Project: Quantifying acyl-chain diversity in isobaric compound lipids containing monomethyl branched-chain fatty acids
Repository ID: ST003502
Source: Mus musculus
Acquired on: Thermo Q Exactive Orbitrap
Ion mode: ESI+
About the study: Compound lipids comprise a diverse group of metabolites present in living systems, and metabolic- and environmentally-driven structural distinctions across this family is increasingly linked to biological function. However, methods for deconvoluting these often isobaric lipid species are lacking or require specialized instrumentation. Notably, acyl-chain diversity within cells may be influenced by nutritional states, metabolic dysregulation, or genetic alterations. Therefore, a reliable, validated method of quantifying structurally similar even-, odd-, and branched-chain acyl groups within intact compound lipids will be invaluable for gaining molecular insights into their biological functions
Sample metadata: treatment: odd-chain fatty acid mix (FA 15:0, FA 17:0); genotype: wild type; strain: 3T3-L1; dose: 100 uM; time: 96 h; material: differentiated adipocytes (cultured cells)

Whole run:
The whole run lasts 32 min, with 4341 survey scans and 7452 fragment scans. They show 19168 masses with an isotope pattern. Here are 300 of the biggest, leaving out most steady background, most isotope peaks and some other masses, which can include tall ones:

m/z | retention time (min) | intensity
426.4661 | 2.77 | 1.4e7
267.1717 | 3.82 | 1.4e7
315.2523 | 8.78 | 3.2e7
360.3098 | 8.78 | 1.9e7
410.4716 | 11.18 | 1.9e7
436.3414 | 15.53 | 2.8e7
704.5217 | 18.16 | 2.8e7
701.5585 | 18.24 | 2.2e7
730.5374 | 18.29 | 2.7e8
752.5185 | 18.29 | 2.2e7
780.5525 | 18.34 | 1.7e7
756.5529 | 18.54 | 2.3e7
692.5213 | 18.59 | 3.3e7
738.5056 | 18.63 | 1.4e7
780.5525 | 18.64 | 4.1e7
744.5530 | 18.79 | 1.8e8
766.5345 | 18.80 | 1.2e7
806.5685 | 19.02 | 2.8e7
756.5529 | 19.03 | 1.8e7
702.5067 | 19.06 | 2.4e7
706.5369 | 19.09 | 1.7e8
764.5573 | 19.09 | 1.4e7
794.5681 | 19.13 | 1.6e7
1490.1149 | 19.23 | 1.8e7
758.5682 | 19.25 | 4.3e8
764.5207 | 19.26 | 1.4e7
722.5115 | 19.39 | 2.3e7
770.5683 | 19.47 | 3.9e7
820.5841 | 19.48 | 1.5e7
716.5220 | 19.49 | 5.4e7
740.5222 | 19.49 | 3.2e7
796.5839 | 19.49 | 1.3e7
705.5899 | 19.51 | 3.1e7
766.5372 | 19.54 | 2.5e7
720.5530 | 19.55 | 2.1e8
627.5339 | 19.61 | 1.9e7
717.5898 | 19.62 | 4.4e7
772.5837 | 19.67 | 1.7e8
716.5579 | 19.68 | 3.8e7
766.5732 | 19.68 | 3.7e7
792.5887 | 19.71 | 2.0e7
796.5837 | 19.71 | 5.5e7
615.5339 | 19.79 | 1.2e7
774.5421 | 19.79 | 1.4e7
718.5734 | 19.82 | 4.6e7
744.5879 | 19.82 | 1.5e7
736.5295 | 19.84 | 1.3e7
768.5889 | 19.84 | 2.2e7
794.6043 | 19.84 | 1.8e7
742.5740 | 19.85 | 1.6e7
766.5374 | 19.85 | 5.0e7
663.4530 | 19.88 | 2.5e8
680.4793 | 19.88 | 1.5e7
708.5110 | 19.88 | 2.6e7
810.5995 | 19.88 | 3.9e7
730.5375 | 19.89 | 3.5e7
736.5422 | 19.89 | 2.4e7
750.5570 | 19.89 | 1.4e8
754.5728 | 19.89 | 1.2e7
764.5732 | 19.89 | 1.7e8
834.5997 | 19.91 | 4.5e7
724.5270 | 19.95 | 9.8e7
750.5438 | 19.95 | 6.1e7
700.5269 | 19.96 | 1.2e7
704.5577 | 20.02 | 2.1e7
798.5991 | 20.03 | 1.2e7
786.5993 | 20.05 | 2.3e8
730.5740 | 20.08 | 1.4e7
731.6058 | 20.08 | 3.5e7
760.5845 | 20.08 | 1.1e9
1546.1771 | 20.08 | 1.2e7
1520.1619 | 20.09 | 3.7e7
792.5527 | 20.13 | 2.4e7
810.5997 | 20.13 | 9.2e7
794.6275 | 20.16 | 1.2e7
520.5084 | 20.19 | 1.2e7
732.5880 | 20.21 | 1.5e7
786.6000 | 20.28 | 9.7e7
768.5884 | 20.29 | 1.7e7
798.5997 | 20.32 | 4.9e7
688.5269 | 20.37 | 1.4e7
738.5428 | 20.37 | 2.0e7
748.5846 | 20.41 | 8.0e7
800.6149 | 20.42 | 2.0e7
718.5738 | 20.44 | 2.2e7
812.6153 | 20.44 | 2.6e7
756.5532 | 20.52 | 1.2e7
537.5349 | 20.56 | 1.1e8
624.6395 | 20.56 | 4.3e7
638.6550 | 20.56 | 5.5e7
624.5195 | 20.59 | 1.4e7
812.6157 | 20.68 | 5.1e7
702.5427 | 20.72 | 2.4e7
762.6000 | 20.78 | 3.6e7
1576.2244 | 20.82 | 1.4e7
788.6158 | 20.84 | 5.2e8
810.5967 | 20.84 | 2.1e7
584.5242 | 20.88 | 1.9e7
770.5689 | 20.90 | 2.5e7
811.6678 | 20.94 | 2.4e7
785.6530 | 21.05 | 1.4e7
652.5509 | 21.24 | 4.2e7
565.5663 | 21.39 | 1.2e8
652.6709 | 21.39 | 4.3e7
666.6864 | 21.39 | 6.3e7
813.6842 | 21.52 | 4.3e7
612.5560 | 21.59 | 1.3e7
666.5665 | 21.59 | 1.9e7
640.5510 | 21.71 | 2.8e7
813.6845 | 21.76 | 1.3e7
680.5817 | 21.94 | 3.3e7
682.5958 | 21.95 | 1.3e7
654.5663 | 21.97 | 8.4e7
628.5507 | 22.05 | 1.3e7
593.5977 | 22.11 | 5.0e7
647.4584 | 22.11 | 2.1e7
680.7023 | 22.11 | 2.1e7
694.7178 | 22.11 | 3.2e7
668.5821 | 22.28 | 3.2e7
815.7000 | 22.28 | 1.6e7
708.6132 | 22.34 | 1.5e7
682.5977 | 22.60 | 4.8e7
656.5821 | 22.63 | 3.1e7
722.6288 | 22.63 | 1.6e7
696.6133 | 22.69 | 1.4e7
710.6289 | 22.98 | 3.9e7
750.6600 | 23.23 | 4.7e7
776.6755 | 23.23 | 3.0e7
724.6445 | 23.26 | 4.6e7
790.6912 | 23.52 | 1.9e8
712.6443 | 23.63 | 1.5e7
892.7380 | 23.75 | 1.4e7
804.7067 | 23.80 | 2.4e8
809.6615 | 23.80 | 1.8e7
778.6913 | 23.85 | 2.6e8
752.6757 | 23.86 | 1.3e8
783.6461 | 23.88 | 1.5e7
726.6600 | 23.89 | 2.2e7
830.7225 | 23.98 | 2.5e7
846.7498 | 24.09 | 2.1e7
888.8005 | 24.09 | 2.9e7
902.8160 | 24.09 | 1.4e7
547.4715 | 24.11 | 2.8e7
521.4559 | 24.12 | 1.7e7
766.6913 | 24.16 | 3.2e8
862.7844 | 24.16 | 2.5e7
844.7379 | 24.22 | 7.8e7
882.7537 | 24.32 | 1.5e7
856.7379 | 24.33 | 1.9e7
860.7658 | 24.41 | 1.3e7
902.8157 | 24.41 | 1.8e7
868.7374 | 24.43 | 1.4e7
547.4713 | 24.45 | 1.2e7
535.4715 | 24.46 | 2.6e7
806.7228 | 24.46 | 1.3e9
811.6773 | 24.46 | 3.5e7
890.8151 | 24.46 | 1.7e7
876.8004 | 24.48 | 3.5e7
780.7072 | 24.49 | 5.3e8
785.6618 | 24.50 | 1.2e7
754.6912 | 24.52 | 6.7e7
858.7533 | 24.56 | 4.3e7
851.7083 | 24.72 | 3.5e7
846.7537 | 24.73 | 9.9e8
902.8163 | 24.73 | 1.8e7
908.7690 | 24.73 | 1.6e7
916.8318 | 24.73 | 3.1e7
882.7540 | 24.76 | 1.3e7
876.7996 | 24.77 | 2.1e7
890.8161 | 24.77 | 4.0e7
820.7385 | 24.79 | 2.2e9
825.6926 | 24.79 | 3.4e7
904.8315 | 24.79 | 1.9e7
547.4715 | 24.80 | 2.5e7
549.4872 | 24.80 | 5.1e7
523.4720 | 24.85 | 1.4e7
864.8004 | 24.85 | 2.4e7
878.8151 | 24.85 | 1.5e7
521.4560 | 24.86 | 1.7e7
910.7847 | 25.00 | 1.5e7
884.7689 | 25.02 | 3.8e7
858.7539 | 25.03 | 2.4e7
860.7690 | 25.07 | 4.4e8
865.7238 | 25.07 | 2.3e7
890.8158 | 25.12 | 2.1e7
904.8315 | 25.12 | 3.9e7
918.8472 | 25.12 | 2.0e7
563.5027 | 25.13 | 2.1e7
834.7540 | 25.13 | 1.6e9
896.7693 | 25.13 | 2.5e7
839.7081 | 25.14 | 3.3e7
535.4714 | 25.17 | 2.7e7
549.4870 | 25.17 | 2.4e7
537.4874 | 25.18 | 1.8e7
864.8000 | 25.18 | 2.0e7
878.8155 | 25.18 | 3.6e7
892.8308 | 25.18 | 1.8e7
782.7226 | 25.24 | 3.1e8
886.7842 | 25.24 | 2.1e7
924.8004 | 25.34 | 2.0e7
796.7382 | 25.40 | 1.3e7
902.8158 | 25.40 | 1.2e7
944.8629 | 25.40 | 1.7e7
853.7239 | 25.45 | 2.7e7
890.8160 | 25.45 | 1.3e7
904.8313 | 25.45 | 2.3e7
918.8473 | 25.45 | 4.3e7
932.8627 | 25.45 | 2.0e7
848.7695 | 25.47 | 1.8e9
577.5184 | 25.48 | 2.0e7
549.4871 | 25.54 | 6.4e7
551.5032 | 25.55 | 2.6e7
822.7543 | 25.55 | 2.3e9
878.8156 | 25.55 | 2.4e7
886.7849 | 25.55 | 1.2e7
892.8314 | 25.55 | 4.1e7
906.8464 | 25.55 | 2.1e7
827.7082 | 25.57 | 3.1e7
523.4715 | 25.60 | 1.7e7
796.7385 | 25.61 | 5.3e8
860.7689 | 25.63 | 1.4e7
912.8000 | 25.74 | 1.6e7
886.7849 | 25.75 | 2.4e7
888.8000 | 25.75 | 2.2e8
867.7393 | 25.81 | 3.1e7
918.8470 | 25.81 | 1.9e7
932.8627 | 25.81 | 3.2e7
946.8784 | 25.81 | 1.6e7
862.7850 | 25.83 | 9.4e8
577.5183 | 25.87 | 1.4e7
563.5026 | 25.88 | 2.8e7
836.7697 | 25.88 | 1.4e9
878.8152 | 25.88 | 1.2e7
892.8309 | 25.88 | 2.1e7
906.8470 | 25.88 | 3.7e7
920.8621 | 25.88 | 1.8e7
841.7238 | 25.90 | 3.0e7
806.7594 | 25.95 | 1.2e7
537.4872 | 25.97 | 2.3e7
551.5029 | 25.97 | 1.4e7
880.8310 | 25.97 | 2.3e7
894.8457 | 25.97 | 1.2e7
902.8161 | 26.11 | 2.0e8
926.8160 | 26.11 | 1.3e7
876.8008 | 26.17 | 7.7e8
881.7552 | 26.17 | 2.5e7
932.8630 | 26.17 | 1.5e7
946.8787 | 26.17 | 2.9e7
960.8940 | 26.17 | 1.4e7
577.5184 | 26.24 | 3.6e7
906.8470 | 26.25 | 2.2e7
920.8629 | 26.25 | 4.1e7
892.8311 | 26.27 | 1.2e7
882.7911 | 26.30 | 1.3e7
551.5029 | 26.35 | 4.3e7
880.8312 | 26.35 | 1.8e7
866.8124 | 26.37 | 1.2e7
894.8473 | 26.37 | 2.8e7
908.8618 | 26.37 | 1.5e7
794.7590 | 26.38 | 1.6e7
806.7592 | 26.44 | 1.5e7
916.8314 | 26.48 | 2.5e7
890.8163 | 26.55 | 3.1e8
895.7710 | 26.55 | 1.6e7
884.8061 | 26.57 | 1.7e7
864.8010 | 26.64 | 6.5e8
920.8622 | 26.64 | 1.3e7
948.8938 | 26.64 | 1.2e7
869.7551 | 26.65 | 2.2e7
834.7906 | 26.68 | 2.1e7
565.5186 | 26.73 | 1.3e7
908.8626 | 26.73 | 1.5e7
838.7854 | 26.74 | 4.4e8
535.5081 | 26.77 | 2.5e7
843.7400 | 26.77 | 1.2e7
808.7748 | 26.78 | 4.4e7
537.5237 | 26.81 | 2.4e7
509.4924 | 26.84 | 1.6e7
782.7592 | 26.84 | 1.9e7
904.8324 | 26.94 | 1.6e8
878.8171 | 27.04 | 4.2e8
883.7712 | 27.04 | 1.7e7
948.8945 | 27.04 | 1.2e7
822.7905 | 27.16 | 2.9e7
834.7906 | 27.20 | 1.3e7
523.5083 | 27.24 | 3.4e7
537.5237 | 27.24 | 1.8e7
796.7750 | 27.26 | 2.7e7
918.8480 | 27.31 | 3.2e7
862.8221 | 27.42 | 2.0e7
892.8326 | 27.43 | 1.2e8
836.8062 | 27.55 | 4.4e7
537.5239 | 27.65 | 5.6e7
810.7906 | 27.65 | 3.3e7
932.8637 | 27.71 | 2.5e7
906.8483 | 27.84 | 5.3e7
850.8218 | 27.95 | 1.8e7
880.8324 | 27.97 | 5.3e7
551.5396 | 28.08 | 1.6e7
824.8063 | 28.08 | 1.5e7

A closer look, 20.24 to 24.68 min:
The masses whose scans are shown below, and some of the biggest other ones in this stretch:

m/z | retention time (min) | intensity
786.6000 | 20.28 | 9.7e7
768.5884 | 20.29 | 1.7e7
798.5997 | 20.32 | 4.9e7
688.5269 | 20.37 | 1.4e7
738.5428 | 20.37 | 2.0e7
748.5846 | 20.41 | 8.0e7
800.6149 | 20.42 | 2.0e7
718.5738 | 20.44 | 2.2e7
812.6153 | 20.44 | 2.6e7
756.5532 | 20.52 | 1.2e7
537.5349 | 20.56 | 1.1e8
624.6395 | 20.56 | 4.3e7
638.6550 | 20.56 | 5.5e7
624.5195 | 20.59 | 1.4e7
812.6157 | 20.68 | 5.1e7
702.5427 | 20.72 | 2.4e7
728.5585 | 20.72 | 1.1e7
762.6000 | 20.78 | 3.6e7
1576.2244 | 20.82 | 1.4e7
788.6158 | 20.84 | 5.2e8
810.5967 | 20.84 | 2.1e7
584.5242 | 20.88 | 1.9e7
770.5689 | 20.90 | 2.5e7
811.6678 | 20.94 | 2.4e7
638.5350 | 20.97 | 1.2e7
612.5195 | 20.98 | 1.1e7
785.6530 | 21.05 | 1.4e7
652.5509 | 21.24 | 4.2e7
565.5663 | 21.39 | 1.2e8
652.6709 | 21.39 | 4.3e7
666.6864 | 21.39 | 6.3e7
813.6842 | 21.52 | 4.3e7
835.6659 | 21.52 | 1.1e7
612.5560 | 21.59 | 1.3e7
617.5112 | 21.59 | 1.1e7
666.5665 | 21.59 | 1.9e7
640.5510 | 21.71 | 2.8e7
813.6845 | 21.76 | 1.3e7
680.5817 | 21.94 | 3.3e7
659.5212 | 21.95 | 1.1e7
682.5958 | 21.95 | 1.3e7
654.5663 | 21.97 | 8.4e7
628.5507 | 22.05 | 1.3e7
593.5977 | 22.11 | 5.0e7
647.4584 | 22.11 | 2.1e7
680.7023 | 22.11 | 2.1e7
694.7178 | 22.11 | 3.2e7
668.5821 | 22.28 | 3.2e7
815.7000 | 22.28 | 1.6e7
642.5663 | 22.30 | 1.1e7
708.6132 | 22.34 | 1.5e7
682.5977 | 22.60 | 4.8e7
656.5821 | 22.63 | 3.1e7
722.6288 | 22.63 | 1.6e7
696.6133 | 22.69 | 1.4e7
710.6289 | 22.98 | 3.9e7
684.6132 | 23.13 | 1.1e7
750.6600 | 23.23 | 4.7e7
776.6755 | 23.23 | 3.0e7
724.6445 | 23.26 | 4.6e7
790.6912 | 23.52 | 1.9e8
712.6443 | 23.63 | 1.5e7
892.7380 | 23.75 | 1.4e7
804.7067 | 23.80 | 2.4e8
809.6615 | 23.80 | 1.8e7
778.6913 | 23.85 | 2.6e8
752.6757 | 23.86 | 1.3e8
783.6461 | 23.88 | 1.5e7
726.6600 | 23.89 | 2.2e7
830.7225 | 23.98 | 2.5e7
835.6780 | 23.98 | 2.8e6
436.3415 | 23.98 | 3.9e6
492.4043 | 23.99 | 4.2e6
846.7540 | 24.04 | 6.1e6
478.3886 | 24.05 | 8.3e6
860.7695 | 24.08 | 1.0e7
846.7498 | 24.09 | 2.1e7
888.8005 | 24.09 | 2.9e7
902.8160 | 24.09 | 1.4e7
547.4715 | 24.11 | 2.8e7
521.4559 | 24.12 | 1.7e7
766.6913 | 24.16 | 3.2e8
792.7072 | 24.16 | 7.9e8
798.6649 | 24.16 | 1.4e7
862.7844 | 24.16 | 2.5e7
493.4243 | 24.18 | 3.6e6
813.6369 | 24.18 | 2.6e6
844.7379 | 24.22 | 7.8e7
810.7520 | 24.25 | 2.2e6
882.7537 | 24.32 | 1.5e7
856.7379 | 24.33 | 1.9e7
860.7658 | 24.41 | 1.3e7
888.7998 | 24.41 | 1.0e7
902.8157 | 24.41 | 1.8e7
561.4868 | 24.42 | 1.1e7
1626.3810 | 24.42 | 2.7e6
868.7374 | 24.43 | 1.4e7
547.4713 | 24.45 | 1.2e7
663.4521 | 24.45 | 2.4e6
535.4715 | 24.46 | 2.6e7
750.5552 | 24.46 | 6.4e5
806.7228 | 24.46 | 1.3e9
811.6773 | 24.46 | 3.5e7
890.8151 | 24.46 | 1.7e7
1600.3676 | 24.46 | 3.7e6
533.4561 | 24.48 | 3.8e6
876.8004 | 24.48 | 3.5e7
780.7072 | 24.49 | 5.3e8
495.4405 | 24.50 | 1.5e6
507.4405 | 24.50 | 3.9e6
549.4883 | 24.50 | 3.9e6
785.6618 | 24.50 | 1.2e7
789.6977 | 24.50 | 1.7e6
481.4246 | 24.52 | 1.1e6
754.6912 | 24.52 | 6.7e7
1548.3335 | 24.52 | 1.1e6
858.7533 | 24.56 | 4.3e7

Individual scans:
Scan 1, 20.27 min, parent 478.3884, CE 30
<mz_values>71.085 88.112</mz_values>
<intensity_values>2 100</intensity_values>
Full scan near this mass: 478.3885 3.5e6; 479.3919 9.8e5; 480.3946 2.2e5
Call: Ion formula probably C29H52NO4+. Confidence 0.81.
Assigned peaks:
- 88.112 C5H14N+

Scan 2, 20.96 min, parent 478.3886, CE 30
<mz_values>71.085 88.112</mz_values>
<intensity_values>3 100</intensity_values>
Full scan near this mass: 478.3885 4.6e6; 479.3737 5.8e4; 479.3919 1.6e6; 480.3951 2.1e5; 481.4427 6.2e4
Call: Ion formula probably C29H52NO4+. Confidence 0.81.
Assigned peaks:
- 88.112 C5H14N+

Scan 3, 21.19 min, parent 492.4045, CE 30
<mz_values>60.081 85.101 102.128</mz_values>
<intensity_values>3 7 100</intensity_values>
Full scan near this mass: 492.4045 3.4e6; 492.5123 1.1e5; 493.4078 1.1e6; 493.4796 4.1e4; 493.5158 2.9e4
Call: Ion formula probably C30H54NO4+. Confidence 0.81.
Assigned peaks:
- 85.101 C6H13+

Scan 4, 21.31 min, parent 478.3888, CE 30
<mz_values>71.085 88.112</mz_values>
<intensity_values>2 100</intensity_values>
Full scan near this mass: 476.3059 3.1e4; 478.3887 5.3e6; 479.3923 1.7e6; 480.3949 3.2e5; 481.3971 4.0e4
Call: Ion formula probably C29H52NO4+. Confidence 0.81.
Assigned peaks:
- 88.112 C5H14N+

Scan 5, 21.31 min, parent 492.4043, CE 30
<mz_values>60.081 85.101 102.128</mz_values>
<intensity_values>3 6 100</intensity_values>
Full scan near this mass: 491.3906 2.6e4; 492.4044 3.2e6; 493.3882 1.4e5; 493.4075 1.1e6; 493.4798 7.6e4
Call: Ion formula probably C30H54NO4+. Confidence 0.81.
Assigned peaks:
- 85.101 C6H13+

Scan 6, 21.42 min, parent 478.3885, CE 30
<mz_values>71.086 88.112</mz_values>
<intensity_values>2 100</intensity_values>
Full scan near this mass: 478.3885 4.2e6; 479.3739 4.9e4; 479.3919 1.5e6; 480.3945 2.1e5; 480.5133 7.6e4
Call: Ion formula probably C29H52NO4+. Confidence 0.81.
Assigned peaks:
- 88.112 C5H14N+

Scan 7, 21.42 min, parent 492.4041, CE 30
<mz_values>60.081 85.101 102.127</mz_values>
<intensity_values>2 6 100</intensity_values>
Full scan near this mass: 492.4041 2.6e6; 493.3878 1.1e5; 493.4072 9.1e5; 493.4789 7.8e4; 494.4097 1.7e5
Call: Ion formula probably C30H54NO4+. Confidence 0.81.
Assigned peaks:
- 85.101 C6H13+

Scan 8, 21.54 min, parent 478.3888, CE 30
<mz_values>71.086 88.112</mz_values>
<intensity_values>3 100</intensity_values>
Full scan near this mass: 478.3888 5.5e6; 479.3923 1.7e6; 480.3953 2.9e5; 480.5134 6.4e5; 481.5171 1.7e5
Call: Ion formula probably C29H52NO4+. Confidence 0.81.
Assigned peaks:
- 88.112 C5H14N+

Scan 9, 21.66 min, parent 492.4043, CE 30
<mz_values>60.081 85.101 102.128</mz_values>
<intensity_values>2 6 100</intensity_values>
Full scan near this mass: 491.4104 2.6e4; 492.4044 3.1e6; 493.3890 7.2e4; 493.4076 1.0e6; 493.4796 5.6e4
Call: Ion formula probably C30H54NO4+. Confidence 0.81.
Assigned peaks:
- 85.101 C6H13+

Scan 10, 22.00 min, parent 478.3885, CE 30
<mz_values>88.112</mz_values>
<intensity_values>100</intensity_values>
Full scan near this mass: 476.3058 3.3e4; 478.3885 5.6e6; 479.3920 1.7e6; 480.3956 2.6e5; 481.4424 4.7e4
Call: Ion formula probably C29H52NO4+. Confidence 0.81.
Assigned peaks:
- 88.112 C5H14N+

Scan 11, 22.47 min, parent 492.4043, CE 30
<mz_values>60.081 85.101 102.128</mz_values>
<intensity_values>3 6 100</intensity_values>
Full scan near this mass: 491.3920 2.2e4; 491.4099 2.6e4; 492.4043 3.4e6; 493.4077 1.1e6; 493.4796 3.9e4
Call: Ion formula probably C30H54NO4+. Confidence 0.81.
Assigned peaks:
- 85.101 C6H13+

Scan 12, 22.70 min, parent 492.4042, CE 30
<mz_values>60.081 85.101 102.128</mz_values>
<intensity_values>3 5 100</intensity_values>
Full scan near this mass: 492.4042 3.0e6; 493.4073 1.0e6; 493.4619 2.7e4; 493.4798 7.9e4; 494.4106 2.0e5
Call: Ion formula probably C30H54NO4+. Confidence 0.81.
Assigned peaks:
- 85.101 C6H13+

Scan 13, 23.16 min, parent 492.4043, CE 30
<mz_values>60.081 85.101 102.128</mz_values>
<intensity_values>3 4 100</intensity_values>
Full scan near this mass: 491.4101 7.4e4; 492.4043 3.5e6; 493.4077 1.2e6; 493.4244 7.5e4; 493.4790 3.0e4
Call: Ion formula probably C30H54NO4+. Confidence 0.81.

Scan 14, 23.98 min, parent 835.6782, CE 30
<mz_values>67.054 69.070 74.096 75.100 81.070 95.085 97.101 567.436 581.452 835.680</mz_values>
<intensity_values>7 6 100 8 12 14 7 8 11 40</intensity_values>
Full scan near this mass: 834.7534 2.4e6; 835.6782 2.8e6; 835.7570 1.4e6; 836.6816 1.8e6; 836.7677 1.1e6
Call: Ion formula C52H92NaO6+; adduct and structure open. Another ion of the same compound would help confirm this. Some main peaks are unassigned, so the spectrum may be mixed.

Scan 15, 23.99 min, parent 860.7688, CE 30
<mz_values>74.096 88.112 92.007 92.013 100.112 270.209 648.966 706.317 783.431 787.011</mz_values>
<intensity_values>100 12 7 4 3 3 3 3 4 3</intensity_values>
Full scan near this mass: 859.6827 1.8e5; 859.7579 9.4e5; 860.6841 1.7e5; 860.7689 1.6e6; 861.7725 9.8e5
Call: Ion formula probably C54H102NO6+. Confidence 0.67.

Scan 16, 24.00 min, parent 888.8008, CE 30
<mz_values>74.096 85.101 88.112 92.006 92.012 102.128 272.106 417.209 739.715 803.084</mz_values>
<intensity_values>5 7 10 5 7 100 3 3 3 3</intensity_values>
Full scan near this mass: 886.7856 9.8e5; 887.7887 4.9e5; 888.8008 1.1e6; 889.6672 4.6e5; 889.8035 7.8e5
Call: Ion formula probably C56H106NO6+. Confidence 0.79.
Assigned peaks:
- 85.101 C6H13+

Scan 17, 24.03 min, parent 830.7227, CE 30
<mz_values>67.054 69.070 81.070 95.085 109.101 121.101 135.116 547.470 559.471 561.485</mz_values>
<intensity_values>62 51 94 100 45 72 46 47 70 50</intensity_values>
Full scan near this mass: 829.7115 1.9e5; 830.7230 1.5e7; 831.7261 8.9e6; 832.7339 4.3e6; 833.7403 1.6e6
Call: Level 3: TG 49:4 | C52H92O6 | [M+NH4]+.
Assigned peaks:
- 561.485 C36H65O4+
- 559.471 C36H63O4+
- 547.470 C35H63O4+
- 135.116 C10H15+
- 121.101 C9H13+
- 109.101 C8H13+
- 95.085 C7H11+
- 81.070 C6H9+
- 69.070 C5H9+
- 67.054 C5H7+

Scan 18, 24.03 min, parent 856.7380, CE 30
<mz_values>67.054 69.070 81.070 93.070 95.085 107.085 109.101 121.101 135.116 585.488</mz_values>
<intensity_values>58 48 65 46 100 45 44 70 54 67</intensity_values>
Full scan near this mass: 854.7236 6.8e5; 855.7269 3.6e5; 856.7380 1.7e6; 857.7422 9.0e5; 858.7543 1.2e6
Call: Likely formula C54H94O6 ([M+NH4]+, ion C54H98NO6+). Confidence 0.97. Likely class: Glycerolipids.
Assigned peaks:
- 585.488 C38H65O4+
- 135.116 C10H15+
- 121.101 C9H13+
- 109.101 C8H13+
- 107.085 C8H11+
- 95.085 C7H11+
- 93.070 C7H9+
- 81.070 C6H9+
- 69.070 C5H9+
- 67.054 C5H7+

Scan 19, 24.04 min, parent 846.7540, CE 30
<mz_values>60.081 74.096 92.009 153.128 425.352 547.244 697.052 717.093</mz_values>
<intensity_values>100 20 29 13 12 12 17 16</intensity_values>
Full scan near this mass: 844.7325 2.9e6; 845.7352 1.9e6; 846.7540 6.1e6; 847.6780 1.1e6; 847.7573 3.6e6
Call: Ion formula probably C53H100NO6+. Confidence 0.86.
Assigned peaks:
- 153.128 C10H17O+

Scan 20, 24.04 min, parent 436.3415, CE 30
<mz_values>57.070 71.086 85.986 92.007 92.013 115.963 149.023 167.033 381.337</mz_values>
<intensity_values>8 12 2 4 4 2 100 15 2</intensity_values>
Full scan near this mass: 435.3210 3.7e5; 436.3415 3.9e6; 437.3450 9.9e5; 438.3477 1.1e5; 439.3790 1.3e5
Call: Likely formula C26H42O4 ([M+NH4]+, ion C26H46NO4+). Confidence 0.92. Likely class: Benzene and substituted derivatives.
Assigned peaks:
- 167.033 C8H7O4+
- 149.023 C8H5O3+
- 71.086 C5H11+
- 57.070 C4H9+
Ranked candidates for C26H42O4 [M+NH4]+:
- Dinonyl phthalate, CCCCCCCCCOC(=O)c1ccccc1C(=O)OCCCCCCCCC: 11%
- Octyl decyl phthalate, CCCCCCCCCCOC(=O)c1ccccc1C(=O)OCCCCCCCC: 5%
- 1-O-heptyl 2-O-undecyl benzene-1,2-dicarboxylate, CCCCCCCCCCCOC(=O)c1ccccc1C(=O)OCCCCCCC: 4%
- bis(2-ethylheptyl) benzene-1,2-dicarboxylate, CCCCCC(CC)COC(=O)c1ccccc1C(=O)OCC(CC)CCCCC: 3%
- not listed: 77%

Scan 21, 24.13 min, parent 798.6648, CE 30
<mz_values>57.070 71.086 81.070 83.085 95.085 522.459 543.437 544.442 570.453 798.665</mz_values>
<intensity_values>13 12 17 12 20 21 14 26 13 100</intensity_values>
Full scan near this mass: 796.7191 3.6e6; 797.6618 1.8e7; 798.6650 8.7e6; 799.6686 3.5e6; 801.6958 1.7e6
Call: Ion formula C49H90NaO6+; adduct and structure open. Confidence 0.97. Likely class: Glycerolipids. The selected precursor is its M+1 isotope peak.

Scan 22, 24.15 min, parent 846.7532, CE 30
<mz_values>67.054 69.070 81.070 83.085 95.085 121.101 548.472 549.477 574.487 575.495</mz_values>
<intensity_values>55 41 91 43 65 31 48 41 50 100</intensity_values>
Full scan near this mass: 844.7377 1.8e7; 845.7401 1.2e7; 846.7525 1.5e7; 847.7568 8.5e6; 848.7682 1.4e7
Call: Ion formula probably C53H100NO6+. Confidence 0.87.
Assigned peaks:
- 121.101 C9H13+
- 95.085 C7H11+
- 83.085 C6H11+
- 81.070 C6H9+
- 69.070 C5H9+
- 67.054 C5H7+

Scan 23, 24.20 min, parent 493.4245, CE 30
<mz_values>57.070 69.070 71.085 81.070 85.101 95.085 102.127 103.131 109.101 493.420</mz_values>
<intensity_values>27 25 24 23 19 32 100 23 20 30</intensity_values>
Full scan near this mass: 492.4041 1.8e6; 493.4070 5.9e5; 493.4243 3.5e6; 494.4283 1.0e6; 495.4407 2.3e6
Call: Ion formula C31H57O4+; adduct and structure open. Possibly formed in the source. Confidence 0.93.
Assigned peaks:
- 493.420 C31H57O4+ precursor
- 109.101 C8H13+
- 95.085 C7H11+
- 85.101 C6H13+
- 81.070 C6H9+
- 71.085 C5H11+
- 69.070 C5H9+
- 57.070 C4H9+

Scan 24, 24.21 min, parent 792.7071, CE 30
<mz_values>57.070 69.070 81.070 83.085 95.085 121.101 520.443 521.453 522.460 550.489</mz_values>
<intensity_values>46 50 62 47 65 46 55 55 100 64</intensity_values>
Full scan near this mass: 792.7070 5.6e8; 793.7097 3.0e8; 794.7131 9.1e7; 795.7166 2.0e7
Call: Lipid: TG 46:2 (C49H90O6, [M+NH4]+).
Assigned peaks:
- 521.453 C33H61O4+
- 121.101 C9H13+
- 95.085 C7H11+
- 83.085 C6H11+
- 81.070 C6H9+
- 69.070 C5H9+
- 57.070 C4H9+

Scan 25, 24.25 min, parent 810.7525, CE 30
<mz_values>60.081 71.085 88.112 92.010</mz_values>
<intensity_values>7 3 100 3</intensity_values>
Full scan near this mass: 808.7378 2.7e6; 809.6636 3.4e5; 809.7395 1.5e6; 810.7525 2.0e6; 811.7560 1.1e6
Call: Ion formula probably C50H100NO6+. Confidence 0.85.

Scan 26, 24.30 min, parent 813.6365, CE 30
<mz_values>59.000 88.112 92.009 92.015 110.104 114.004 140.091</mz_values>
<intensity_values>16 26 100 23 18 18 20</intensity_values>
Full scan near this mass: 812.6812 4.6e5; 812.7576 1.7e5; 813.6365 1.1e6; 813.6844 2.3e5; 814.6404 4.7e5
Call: Comes out with scan 24, and together they fit one molecule, C49H90O6, as [M+NH4]+ there and [M+K]+ here. That would make the ion C49H90KO6+.

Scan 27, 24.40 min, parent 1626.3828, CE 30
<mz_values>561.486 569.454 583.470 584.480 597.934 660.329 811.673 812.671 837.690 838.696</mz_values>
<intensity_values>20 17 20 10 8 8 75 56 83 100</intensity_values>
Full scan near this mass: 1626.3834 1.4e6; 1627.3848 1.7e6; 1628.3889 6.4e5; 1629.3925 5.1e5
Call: Ion formula probably C104H185O12+. Another ion of the same compound would help confirm this. Some main peaks are unassigned, so the spectrum may be mixed.

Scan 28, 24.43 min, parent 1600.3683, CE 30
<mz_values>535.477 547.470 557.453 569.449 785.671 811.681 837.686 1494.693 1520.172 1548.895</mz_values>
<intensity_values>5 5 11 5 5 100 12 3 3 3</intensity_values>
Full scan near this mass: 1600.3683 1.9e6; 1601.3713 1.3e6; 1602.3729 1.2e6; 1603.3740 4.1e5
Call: Ion formula C100H184NaO12+; adduct and structure open. Another ion of the same compound would help confirm this. Some main peaks are unassigned, so the spectrum may be mixed.

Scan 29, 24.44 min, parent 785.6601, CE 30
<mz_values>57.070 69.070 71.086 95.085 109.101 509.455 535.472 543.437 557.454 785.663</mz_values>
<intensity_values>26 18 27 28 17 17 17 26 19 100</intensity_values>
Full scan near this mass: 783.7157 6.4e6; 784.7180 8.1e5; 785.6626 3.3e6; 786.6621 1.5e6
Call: Likely formula C48H90O6 ([M+Na]+, ion C48H90NaO6+). Confidence 0.97. Likely class: Glycerolipids.
Assigned peaks:
- 785.663 C48H90NaO6+ precursor
- 557.454 C34H62NaO4+
- 543.437 C33H60NaO4+
- 535.472 C34H63O4+
- 509.455 C32H61O4+
- 109.101 C8H13+
- 95.085 C7H11+
- 71.086 C5H11+
- 69.070 C5H9+
- 57.070 C4H9+

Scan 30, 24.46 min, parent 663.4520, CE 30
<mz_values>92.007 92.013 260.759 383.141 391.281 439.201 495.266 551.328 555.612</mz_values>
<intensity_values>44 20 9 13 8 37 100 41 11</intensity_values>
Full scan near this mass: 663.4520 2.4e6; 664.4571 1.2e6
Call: [M+H]+ of C42H63O4P; probably Tris(2,4-di-tert-butylphenyl)phosphate, CC(C)(C)c1ccc(OP(=O)(Oc2ccc(C(C)(C)C)cc2C(C)(C)C)Oc2ccc(C(C)(C)C)cc2C(C)(C)C)c(C(C)(C)C)c1 or a near isomer. Confidence 0.78. Likely class: Organic phosphoric acids and derivatives.
Assigned peaks:
- 551.328 C34H48O4P+ (loss of C8H16)
- 495.266 C30H40O4P+ (loss of C12H24)
- 439.201 C26H32O4P+
- 383.141 C22H24O4P+
Ranked candidates for C42H63O4P [M+H]+:
- Tris(2,4-di-tert-butylphenyl)phosphate, CC(C)(C)c1ccc(OP(=O)(Oc2ccc(C(C)(C)C)cc2C(C)(C)C)Oc2ccc(C(C)(C)C)cc2C(C)(C)C)c(C(C)(C)C)c1: 41%
- tris(3,5-ditert-butylphenyl) phosphate, CC(C)(C)c1cc(OP(=O)(Oc2cc(C(C)(C)C)cc(C(C)(C)C)c2)Oc2cc(C(C)(C)C)cc(C(C)(C)C)c2)cc(C(C)(C)C)c1: 3%
- not listed: 56%

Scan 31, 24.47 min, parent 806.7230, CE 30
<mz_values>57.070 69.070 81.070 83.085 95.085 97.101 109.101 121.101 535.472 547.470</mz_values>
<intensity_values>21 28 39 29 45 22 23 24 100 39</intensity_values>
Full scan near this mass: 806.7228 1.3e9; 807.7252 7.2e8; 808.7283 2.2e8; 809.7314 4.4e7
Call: Lipid: TG 47:2 (C50H92O6, [M+NH4]+).
Assigned peaks:
- 547.470 C35H63O4+
- 535.472 C34H63O4+
- 121.101 C9H13+
- 109.101 C8H13+
- 97.101 C7H13+
- 95.085 C7H11+
- 83.085 C6H11+
- 81.070 C6H9+
- 69.070 C5H9+
- 57.070 C4H9+

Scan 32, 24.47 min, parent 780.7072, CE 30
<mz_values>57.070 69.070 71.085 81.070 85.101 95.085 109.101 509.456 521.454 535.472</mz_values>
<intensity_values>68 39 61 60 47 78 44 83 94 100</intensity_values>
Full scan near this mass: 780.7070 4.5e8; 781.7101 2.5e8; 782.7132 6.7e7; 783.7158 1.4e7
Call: Elutes with scan 29, and together they fit one molecule, C48H90O6, as [M+Na]+ there and [M+NH4]+ here. [M+NH4]+ of TG 45:1, C48H90O6 (rule-based lipid annotation).
Assigned peaks:
- 535.472 C34H63O4+
- 521.454 C33H61O4+
- 509.456 C32H61O4+
- 109.101 C8H13+
- 95.085 C7H11+
- 85.101 C6H13+
- 81.070 C6H9+
- 71.085 C5H11+
- 69.070 C5H9+
- 57.070 C4H9+

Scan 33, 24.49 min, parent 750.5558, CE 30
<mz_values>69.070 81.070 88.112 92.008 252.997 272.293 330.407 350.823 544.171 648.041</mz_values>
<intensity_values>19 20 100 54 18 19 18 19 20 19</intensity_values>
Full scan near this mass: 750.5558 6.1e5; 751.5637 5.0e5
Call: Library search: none. No formula scored well. By mass alone: 88.112 C5H14N+, 81.070 C6H9+, 69.070 C5H9+.

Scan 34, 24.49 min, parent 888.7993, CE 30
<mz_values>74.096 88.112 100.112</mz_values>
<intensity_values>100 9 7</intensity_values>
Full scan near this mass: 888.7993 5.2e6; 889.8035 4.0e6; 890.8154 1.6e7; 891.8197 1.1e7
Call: Ion formula probably C56H106NO6+. Confidence 0.78.

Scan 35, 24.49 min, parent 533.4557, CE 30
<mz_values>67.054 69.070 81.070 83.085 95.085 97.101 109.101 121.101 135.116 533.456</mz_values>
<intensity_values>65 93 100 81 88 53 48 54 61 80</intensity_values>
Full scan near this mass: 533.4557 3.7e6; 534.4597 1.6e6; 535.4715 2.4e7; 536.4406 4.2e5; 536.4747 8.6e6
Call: Ion formula probably C34H61O4+. Confidence 0.74.
Assigned peaks:
- 533.456 C34H61O4+ precursor
- 135.116 C10H15+
- 121.101 C9H13+
- 109.101 C8H13+
- 97.101 C7H13+
- 95.085 C7H11+
- 83.085 C6H11+
- 81.070 C6H9+
- 69.070 C5H9+
- 67.054 C5H7+

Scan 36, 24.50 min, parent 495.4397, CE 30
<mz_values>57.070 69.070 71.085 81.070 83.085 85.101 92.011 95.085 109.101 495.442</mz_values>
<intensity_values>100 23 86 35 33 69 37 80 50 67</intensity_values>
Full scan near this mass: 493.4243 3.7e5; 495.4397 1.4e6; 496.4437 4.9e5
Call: Ion formula probably C31H59O4+.
Assigned peaks:
- 495.442 C31H59O4+ precursor
- 109.101 C8H13+
- 95.085 C7H11+
- 85.101 C6H13+
- 83.085 C6H11+
- 81.070 C6H9+
- 71.085 C5H11+
- 69.070 C5H9+
- 57.070 C4H9+

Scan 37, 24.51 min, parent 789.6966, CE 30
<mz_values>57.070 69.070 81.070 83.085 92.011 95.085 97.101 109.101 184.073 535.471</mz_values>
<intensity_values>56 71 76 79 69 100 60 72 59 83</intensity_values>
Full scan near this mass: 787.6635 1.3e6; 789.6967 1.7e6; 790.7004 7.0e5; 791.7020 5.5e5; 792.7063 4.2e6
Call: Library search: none. No formula scored well. By mass alone: 109.101 C8H13+, 97.101 C7H13+, 95.085 C7H11+, 83.085 C6H11+, 81.070 C6H9+, 69.070 C5H9+, 57.070 C4H9+.

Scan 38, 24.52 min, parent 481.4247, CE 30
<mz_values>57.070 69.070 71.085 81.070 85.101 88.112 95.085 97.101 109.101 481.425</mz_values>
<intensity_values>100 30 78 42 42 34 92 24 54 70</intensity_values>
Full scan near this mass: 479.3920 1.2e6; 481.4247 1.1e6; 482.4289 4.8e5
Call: Ion formula C30H57O4+; adduct and structure open. Confidence 1.00. Likely class: Glycerolipids. Possibly formed in the source.
Assigned peaks:
- 481.425 C30H57O4+ precursor
- 109.101 C8H13+
- 97.101 C7H13+
- 95.085 C7H11+
- 85.101 C6H13+
- 81.070 C6H9+
- 71.085 C5H11+
- 69.070 C5H9+
- 57.070 C4H9+

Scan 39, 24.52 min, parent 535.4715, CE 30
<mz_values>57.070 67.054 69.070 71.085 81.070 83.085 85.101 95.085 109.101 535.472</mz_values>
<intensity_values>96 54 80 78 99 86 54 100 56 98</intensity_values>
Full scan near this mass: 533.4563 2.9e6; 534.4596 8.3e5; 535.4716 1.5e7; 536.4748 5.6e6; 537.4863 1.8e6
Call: Appears at about the same time as scan 31, whose fragments include this mass, so it may be a piece broken off in the ion source. Without that clue: Ion formula C34H63O4+; adduct and structure open. Confidence 1.00. Likely class: Glycerolipids.
Assigned peaks:
- 535.472 C34H63O4+ precursor
- 109.101 C8H13+
- 95.085 C7H11+
- 85.101 C6H13+
- 83.085 C6H11+
- 81.070 C6H9+
- 71.085 C5H11+
- 69.070 C5H9+
- 67.054 C5H7+
- 57.070 C4H9+

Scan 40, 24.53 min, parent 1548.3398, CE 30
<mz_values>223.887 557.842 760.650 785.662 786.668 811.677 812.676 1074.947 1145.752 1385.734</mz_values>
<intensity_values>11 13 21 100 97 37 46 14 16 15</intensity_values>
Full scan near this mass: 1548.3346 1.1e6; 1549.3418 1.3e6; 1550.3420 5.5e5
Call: Appears at about the same time as scan 32, and the two masses fit one molecule, C48H90O6, as [M+NH4]+ there and [2M+Na]+ here. So this ion is probably C96H180NaO12+.

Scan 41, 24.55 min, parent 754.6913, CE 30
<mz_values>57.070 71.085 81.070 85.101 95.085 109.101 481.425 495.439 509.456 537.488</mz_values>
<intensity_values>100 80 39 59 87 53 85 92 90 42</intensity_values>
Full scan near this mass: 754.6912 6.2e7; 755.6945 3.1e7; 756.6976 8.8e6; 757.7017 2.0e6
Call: triacylglycerol; TG 43:0; C46H88O6; [M+NH4]+.
Assigned peaks:
- 537.488 C34H65O4+
- 509.456 C32H61O4+
- 495.439 C31H59O4+
- 481.425 C30H57O4+
- 109.101 C8H13+
- 95.085 C7H11+
- 85.101 C6H13+
- 81.070 C6H9+
- 71.085 C5H11+
- 57.070 C4H9+

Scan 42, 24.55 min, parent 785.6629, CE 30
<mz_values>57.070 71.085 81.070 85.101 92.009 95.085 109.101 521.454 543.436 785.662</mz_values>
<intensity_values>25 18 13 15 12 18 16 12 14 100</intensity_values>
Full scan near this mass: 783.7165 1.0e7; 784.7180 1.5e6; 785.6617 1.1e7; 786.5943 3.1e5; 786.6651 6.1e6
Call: Comes out with scan 32, and the two masses fit one molecule, C48H90O6, as [M+NH4]+ there and [M+Na]+ here. So this ion is probably C48H90NaO6+.
Assigned peaks:
- 785.662 C48H90NaO6+ precursor
- 543.436 C33H60NaO4+
- 109.101 C8H13+
- 95.085 C7H11+
- 85.101 C6H13+
- 81.070 C6H9+
- 71.085 C5H11+
- 57.070 C4H9+

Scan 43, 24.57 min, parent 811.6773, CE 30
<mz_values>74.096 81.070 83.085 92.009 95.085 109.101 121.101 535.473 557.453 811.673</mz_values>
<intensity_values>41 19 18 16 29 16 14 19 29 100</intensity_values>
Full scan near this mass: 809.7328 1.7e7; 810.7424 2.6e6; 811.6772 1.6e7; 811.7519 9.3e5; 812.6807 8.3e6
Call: Comes out with scan 31, and the two masses fit one molecule, C50H92O6, as [M+NH4]+ there and [M+Na]+ here. So this ion is probably C50H92NaO6+.
Assigned peaks:
- 811.673 C50H92NaO6+ precursor
- 121.101 C9H13+
- 109.101 C8H13+
- 95.085 C7H11+
- 83.085 C6H11+
- 81.070 C6H9+

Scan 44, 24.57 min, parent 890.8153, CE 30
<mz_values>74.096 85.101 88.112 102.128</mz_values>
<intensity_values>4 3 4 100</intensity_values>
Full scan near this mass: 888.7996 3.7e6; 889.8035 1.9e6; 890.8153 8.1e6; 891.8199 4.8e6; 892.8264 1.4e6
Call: Ion formula probably C56H108NO6+. Confidence 0.87. Likely class: Glycerolipids.

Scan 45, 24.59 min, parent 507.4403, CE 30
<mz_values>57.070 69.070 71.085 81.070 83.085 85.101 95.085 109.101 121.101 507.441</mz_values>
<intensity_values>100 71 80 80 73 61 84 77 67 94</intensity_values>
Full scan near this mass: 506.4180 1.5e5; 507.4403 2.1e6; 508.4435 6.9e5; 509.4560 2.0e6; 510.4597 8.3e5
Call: Ion formula C32H59O4+; adduct and structure open. Possibly formed in the source. Confidence 0.98.
Assigned peaks:
- 507.441 C32H59O4+ precursor
- 121.101 C9H13+
- 109.101 C8H13+
- 95.085 C7H11+
- 85.101 C6H13+
- 83.085 C6H11+
- 81.070 C6H9+
- 71.085 C5H11+
- 69.070 C5H9+
- 57.070 C4H9+

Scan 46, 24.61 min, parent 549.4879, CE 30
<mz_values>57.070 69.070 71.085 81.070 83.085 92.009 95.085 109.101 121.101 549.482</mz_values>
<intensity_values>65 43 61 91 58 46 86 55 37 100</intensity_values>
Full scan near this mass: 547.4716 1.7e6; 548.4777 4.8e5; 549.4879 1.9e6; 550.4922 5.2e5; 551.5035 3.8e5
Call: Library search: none. No formula scored well. By mass alone: 121.101 C9H13+, 109.101 C8H13+, 95.085 C7H11+, 83.085 C6H11+, 81.070 C6H9+, 71.085 C5H11+, 69.070 C5H9+, 57.070 C4H9+.

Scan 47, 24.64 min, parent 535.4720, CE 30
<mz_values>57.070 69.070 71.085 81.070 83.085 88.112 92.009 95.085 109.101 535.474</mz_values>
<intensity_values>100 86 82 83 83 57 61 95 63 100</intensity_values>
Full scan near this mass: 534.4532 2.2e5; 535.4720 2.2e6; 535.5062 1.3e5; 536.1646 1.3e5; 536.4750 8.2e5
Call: Elutes with scan 31, whose fragments include this mass, so it may be a piece broken off in the ion source. Without that clue: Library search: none. No formula scored well. By mass alone: 109.101 C8H13+, 95.085 C7H11+, 88.112 C5H14N+, 83.085 C6H11+, 81.070 C6H9+, 71.085 C5H11+, 69.070 C5H9+, 57.070 C4H9+.

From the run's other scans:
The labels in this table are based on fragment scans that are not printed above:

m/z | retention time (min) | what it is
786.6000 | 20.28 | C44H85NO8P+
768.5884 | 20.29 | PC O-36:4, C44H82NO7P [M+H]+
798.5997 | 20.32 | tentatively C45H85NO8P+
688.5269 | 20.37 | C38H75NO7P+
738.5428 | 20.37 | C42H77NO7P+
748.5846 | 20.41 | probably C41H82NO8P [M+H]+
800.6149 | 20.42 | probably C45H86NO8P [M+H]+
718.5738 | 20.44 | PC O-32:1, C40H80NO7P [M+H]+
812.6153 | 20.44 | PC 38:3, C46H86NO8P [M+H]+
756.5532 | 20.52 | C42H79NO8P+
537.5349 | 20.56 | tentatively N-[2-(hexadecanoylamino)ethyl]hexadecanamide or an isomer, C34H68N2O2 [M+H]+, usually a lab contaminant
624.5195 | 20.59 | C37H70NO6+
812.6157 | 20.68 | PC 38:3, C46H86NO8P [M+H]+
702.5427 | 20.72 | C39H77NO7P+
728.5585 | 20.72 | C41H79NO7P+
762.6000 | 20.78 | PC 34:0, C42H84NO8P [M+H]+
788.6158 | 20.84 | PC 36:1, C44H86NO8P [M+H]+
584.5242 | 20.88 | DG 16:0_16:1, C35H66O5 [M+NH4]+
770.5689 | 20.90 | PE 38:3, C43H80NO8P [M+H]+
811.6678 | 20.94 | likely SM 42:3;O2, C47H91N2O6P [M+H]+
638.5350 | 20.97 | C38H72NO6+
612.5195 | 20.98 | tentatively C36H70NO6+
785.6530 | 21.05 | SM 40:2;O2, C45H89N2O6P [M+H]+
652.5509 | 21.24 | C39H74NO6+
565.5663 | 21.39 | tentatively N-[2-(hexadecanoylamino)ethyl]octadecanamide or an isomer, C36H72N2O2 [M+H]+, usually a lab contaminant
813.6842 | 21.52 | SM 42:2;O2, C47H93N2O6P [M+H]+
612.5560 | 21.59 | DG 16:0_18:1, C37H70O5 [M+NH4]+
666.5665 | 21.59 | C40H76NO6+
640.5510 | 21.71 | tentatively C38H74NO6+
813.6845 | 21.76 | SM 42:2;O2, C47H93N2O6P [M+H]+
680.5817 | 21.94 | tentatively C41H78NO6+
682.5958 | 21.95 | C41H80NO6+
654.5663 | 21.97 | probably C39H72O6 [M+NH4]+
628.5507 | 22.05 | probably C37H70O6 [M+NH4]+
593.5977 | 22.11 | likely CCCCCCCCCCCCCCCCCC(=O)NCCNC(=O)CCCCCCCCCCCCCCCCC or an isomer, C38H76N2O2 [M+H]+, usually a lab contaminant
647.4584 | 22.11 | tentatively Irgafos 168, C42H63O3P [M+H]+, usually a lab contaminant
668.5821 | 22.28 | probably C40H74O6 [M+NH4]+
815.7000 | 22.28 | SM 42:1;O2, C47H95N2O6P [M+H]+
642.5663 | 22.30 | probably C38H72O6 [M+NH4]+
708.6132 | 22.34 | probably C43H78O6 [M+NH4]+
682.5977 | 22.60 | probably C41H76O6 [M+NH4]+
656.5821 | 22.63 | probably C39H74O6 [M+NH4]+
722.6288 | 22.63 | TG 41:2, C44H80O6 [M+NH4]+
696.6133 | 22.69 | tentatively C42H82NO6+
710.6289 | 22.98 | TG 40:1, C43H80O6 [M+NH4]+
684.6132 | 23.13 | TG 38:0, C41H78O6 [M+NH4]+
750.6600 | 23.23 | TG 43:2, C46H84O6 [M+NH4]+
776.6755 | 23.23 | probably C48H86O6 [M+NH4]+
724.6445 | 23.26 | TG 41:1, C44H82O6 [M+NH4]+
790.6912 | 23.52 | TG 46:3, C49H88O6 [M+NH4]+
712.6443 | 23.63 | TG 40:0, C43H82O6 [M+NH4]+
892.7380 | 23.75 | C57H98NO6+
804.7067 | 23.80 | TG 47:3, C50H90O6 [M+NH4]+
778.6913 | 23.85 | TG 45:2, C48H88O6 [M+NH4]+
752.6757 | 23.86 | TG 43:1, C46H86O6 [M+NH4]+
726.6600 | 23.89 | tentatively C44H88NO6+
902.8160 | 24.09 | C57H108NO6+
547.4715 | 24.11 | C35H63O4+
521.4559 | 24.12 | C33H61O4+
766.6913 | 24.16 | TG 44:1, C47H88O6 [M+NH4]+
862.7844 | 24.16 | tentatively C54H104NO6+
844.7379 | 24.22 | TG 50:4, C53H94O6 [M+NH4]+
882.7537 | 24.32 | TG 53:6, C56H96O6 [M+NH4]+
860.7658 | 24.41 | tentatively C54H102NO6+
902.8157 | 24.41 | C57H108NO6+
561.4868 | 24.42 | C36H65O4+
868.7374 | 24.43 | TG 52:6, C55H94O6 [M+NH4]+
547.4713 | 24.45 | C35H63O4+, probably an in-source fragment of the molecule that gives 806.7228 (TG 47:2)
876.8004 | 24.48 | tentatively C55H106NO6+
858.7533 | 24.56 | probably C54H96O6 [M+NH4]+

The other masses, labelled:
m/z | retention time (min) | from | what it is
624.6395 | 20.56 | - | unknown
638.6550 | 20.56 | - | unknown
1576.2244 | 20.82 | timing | probably [2M+H]+ of the molecule that gives 788.6158 (PC 36:1)
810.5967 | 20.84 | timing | probably [M+Na]+ of the molecule that gives 788.6158 (PC 36:1)
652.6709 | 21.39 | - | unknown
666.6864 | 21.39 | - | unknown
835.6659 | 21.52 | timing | probably [M+Na]+ of the molecule that gives 813.6842 (SM 42:2;O2)
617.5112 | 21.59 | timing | probably [M+Na]+ of the molecule that gives 612.5560 (DG 16:0_18:1)
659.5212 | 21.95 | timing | probably [M+Na]+ of the molecule that gives 654.5663 (C39H72O6)
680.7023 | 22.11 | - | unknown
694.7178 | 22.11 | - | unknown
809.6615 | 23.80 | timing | probably [M+Na]+ of the molecule that gives 804.7067 (TG 47:3)
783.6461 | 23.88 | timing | probably [M+Na]+ of the molecule that gives 778.6913 (TG 45:2)
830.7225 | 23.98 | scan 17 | TG 49:4, C52H92O6 [M+NH4]+
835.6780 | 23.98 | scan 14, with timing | probably [M+Na]+ of the molecule that gives 830.7225 (TG 49:4)
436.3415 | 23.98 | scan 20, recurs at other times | probably C26H42O4 [M+NH4]+ (perhaps background, or a peak's tail)
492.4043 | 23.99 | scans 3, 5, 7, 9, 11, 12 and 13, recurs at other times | tentatively C30H54NO4+ (perhaps background, or a peak's tail)
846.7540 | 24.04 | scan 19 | tentatively C53H100NO6+
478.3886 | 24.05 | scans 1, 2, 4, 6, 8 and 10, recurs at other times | tentatively C29H52NO4+ (perhaps background, or a peak's tail)
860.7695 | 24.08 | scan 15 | tentatively C54H102NO6+
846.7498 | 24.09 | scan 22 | tentatively C53H100NO6+
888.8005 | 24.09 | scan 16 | tentatively C56H106NO6+
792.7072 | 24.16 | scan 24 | TG 46:2, C49H90O6 [M+NH4]+
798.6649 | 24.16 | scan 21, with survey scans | probably an isotope peak of 797.6617
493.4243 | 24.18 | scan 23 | probably C31H57O4+
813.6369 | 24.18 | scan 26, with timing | probably [M+K]+ of the molecule that gives 792.7072 (TG 46:2)
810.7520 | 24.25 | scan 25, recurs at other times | tentatively C50H100NO6+ (perhaps background, or a peak's tail)
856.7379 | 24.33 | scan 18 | probably C54H94O6 [M+NH4]+
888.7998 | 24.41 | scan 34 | tentatively C56H106NO6+
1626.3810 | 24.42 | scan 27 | tentatively C104H185O12+ (the spectrum may be mixed)
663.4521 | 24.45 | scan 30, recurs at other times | likely Tris(2,4-di-tert-butylphenyl)phosphate or an isomer, C42H63O4P [M+H]+, usually a lab contaminant (perhaps background, or a peak's tail)
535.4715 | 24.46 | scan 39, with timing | C34H63O4+, probably an in-source fragment of the molecule that gives 806.7228 (TG 47:2)
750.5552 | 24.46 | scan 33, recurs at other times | unknown (perhaps background, or a peak's tail)
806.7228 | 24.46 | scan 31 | TG 47:2, C50H92O6 [M+NH4]+
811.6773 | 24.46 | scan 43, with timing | probably [M+Na]+ of the molecule that gives 806.7228 (TG 47:2)
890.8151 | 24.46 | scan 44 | tentatively C56H108NO6+
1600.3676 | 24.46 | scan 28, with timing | probably [2M+Na]+ of the molecule that gives 806.7228 (TG 47:2)
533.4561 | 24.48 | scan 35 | tentatively C34H61O4+
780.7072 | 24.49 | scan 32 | TG 45:1, C48H90O6 [M+NH4]+
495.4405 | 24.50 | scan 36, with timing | C31H59O4+, probably an in-source fragment of the molecule that gives 754.6912 (TG 43:0)
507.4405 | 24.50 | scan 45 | probably C32H59O4+
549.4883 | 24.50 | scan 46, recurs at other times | unknown (perhaps background, or a peak's tail)
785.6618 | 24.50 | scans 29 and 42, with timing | probably [M+Na]+ of the molecule that gives 780.7072 (TG 45:1)
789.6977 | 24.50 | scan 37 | unknown
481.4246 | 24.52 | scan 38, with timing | C30H57O4+, probably an in-source fragment of the molecule that gives 754.6912 (TG 43:0)
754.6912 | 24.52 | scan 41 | TG 43:0, C46H88O6 [M+NH4]+
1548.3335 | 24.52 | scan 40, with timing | probably [2M+Na]+ of the molecule that gives 780.7072 (TG 45:1)

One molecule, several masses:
- At 20.84 min, 3 masses probably come from one molecule, PC 36:1 (C44H86NO8P): 788.6158 [M+H]+, 810.5967 [M+Na]+ and 1576.2244 [2M+H]+.
- At 21.52 min, 2 masses probably come from one molecule, SM 42:2;O2 (C47H93N2O6P): 813.6842 [M+H]+ and 835.6659 [M+Na]+.
- At 21.59 min, 2 masses probably come from one molecule, DG 16:0_18:1 (C37H70O5): 612.5560 [M+NH4]+ and 617.5112 [M+Na]+.
- At 21.97 min, 2 masses probably come from one molecule, C39H72O6: 654.5663 [M+NH4]+ and 659.5212 [M+Na]+.
- At 23.80 min, 2 masses probably come from one molecule, TG 47:3 (C50H90O6): 804.7067 [M+NH4]+ and 809.6615 [M+Na]+.
- At 23.85 min, 2 masses probably come from one molecule, TG 45:2 (C48H88O6): 778.6913 [M+NH4]+ and 783.6461 [M+Na]+.
- At 23.98 min, 2 masses probably come from one molecule, TG 49:4 (C52H92O6): 830.7225 [M+NH4]+ and 835.6780 [M+Na]+.
- At 24.16 min, 2 masses probably come from one molecule, TG 46:2 (C49H90O6): 792.7072 [M+NH4]+ and 813.6369 [M+K]+.
- At 24.46 min, 5 masses probably come from one molecule, TG 47:2 (C50H92O6): 806.7228 [M+NH4]+, 811.6773 [M+Na]+, 1600.3676 [2M+Na]+, 535.4715 fragment and 547.4713 fragment.
- At 24.49 min, 3 masses probably come from one molecule, TG 45:1 (C48H90O6): 780.7072 [M+NH4]+, 785.6618 [M+Na]+ and 1548.3335 [2M+Na]+.
- At 24.52 min, 3 masses probably come from one molecule, TG 43:0 (C46H88O6): 754.6912 [M+NH4]+, 481.4246 fragment and 495.4405 fragment.